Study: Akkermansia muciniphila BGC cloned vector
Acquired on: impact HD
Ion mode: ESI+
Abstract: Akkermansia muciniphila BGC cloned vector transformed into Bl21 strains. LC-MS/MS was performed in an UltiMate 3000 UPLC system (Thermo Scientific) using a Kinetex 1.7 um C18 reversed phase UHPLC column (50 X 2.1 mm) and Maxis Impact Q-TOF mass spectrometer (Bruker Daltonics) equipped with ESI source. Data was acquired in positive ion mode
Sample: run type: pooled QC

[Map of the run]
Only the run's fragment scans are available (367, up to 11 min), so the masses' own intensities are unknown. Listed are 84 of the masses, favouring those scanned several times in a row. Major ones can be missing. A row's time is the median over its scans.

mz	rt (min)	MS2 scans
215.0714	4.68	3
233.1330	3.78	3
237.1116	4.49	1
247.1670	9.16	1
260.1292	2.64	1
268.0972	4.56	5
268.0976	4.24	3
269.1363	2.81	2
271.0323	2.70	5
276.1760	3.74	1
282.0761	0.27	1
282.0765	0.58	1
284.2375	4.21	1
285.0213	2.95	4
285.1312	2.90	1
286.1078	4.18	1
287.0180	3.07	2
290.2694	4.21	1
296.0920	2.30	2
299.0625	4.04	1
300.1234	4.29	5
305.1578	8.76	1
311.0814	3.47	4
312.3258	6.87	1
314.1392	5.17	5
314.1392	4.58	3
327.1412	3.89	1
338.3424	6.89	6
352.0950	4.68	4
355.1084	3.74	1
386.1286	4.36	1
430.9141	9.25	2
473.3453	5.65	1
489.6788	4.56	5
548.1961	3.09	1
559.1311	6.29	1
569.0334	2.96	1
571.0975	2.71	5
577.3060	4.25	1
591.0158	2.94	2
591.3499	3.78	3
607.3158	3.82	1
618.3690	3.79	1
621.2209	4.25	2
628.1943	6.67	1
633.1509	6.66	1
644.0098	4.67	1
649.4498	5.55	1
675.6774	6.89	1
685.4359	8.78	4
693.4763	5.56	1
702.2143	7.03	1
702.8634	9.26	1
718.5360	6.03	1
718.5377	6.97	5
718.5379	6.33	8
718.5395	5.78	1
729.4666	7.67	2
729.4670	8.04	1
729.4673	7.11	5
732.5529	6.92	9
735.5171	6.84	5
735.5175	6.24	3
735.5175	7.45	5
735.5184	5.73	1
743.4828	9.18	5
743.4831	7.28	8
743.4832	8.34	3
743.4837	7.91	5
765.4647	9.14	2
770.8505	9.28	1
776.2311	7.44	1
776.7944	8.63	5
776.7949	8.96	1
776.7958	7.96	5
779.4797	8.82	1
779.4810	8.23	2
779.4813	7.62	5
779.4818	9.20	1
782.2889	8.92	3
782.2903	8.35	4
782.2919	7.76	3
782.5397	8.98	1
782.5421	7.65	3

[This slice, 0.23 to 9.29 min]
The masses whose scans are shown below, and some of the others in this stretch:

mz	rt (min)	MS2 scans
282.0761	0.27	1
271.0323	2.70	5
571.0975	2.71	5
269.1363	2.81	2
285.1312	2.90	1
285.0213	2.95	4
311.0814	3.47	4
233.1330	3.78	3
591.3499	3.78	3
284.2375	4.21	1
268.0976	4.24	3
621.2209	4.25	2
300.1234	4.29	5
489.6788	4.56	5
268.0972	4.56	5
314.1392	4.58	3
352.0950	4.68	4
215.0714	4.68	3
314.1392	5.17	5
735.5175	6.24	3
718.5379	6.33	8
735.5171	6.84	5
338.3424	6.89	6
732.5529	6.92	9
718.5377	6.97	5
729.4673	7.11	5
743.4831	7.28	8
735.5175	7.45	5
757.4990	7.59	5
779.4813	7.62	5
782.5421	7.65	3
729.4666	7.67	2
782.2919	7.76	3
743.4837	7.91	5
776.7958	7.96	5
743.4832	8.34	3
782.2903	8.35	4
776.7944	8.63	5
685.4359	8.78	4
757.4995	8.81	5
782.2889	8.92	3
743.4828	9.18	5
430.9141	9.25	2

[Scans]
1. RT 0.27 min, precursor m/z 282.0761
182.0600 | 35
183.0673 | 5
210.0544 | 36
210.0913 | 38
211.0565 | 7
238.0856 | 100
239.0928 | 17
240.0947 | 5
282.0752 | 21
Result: Losses from the precursor: CO2 to 238.0856. Candidate ion formulas, none certain: C8H16N3O6S+, score 0.51. Top candidate: [M+H]+ of C8H15N3O6S. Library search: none.

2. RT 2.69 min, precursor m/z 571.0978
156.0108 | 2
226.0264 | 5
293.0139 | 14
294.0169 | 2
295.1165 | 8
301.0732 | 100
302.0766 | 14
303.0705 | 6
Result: Candidate ion formulas, none certain: C25H25NaO12P+, score 0.40. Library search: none.

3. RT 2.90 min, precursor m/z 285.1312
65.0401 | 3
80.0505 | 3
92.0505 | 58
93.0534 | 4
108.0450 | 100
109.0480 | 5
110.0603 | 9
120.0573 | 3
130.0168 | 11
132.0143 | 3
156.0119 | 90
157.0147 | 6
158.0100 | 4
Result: By mass alone: 108.0450 C6H6NO+. No formula scored well. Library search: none.

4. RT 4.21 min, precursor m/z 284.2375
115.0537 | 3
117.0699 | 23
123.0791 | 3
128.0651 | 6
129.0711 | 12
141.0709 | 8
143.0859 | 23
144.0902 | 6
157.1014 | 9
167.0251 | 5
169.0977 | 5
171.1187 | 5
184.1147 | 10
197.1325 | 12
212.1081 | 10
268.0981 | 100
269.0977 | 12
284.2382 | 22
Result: Ion formula probably C20H30N+. Much of the strong signal is not assigned to this ion.

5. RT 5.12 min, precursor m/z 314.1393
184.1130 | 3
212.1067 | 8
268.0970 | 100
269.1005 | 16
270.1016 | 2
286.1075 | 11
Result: Losses from the precursor: C2H4 to 286.1075, C2H6O to 268.0970. Tentatively Coumarin 314, CCOC(=O)c1cc2cc3c4c(c2oc1=O)CCCN4CCC3 (C18H19NO4, [M+H]+).
Possible structures for C18H19NO4 [M+H]+ (probability): 60% Coumarin 314, CCOC(=O)c1cc2cc3c4c(c2oc1=O)CCCN4CCC3 | 40% not listed

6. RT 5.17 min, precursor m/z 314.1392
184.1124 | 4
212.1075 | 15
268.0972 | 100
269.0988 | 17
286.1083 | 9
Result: Losses from the precursor: C2H6O to 268.0972. Tentatively Coumarin 314, CCOC(=O)c1cc2cc3c4c(c2oc1=O)CCCN4CCC3 (C18H19NO4, [M+H]+). Likely class: Coumarins and derivatives.
Possible structures for C18H19NO4 [M+H]+ (probability): 59% Coumarin 314, CCOC(=O)c1cc2cc3c4c(c2oc1=O)CCCN4CCC3 | 41% not listed

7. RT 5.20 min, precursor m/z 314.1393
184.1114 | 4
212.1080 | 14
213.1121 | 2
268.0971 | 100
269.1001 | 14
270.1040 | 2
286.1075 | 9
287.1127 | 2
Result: Losses from the precursor: C2H6O to 268.0971. Fragments: 268.0971 C16H14NO3+, 212.1080 C14H14NO+. Tentatively Coumarin 314, CCOC(=O)c1cc2cc3c4c(c2oc1=O)CCCN4CCC3 (C18H19NO4, [M+H]+). Likely class: Coumarins and derivatives.
Possible structures for C18H19NO4 [M+H]+ (probability): 60% Coumarin 314, CCOC(=O)c1cc2cc3c4c(c2oc1=O)CCCN4CCC3 | 40% not listed

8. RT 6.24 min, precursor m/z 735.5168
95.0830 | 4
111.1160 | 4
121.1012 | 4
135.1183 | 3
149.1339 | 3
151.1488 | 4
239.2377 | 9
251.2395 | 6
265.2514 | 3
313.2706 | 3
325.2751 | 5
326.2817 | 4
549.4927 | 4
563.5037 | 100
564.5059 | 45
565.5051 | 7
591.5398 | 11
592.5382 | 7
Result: C39H76O10P+; most likely C39H75O10P as [M+H]+. No structure assigned. Likely class: Glycerophospholipids.

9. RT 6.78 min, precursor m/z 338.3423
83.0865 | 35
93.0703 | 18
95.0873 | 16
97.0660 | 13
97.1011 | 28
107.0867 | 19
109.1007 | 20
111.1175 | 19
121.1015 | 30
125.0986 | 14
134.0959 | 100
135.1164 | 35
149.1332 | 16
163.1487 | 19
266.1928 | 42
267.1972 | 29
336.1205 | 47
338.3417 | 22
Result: The ion is C22H44NO+. This scan alone may not settle the call.

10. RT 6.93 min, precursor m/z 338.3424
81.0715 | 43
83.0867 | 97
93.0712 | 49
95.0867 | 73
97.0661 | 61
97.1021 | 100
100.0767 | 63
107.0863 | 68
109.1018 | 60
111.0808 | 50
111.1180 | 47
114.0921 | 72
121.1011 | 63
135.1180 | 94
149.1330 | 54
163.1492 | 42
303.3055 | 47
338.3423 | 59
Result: Losses from the precursor: H2O + NH3 to 303.3055. C22H44NO+; most likely C22H43NO as [M+H]+. No structure assigned. Likely class: Fatty Acyls.

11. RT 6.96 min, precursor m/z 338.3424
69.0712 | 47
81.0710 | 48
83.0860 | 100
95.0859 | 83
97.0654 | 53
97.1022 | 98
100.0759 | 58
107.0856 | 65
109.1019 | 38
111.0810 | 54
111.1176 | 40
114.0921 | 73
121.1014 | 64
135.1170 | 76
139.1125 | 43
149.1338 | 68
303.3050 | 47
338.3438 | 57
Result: Losses from the precursor: H2O + NH3 to 303.3050. C22H44NO+; most likely C22H43NO as [M+H]+. No structure assigned. Likely class: Fatty Acyls.

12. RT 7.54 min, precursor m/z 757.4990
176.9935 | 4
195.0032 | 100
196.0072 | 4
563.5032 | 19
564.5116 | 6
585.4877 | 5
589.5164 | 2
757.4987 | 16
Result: C39H75NaO10P+; most likely C39H75O10P as [M+Na]+. No structure assigned. Likely class: Glycerophospholipids.

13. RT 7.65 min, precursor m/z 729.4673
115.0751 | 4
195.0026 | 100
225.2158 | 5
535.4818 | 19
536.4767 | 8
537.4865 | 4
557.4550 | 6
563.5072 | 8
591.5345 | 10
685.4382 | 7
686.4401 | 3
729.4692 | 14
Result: The ion is C37H71NaO10P+. This scan alone may not settle the call.

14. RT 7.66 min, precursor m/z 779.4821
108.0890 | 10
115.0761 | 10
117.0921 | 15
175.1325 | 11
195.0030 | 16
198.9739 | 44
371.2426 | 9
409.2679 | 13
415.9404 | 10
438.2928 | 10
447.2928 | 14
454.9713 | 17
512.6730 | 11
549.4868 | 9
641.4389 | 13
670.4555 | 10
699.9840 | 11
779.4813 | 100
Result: By mass alone: 117.0921 C6H13O2+, 115.0761 C6H11O2+. No formula scored well. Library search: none.

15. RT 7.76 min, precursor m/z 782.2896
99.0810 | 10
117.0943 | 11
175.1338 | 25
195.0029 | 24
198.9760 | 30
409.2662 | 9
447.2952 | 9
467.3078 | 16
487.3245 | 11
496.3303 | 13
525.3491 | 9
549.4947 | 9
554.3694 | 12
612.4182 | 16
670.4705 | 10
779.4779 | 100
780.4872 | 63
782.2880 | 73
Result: By mass alone: 99.0810 C6H11O+. No formula scored well. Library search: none.

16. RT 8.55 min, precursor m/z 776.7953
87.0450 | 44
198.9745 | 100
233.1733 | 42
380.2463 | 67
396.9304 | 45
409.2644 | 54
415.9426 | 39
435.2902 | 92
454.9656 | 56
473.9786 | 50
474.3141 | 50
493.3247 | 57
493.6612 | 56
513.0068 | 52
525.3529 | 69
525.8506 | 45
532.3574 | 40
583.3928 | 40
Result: By mass alone: 87.0450 C4H7O2+. No formula scored well. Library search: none.

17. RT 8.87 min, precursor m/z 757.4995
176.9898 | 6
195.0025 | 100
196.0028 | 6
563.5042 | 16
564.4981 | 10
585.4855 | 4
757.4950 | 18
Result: The ion is C39H75NaO10P+. This scan alone may not settle the call.

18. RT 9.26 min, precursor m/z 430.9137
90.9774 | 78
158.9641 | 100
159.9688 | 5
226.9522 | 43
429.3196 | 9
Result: Likely salt cluster ion.

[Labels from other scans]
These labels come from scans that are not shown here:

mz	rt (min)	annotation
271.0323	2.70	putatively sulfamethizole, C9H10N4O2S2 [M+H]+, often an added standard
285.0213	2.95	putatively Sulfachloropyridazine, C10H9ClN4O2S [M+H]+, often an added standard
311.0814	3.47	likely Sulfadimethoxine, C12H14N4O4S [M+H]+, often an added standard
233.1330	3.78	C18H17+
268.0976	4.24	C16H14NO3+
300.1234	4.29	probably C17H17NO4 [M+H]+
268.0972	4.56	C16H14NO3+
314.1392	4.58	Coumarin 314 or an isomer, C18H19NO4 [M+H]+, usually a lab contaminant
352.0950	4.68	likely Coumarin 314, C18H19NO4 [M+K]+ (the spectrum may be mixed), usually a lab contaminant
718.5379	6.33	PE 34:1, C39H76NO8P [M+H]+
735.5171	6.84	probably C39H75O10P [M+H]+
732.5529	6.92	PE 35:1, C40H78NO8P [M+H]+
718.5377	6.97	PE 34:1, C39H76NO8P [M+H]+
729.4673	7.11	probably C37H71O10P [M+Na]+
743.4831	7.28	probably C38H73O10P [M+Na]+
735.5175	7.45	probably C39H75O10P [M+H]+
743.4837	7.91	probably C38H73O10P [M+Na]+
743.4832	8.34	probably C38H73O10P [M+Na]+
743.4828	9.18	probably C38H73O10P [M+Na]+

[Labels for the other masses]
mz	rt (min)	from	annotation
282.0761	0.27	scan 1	unassigned
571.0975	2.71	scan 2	unassigned
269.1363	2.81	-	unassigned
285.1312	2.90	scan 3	unassigned
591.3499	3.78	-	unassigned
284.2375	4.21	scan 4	tentatively C20H30N+ (the spectrum may be mixed)
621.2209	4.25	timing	probably [2M+Na]+ of the molecule that gives 300.1234 (C17H17NO4)
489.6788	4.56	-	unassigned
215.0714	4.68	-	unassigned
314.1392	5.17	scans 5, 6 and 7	tentatively Coumarin 314, C18H19NO4 [M+H]+, usually a lab contaminant
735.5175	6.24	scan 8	probably C39H75O10P [M+H]+
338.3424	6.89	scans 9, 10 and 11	probably C22H43NO [M+H]+
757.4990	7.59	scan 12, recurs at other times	probably C39H75O10P [M+Na]+ (perhaps background, or a peak's tail)
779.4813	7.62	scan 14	unassigned
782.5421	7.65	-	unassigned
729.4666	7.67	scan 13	probably C37H71NaO10P+
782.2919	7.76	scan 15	unassigned
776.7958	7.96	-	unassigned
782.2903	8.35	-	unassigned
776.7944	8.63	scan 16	unassigned
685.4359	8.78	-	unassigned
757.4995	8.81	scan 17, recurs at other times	probably C39H75NaO10P+ (perhaps background, or a peak's tail)
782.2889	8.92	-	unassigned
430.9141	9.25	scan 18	probably a salt cluster ion

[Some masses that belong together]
- At 4.29 min, 2 masses probably come from one molecule, C17H17NO4: 300.1234 [M+H]+ and 621.2209 [2M+Na]+.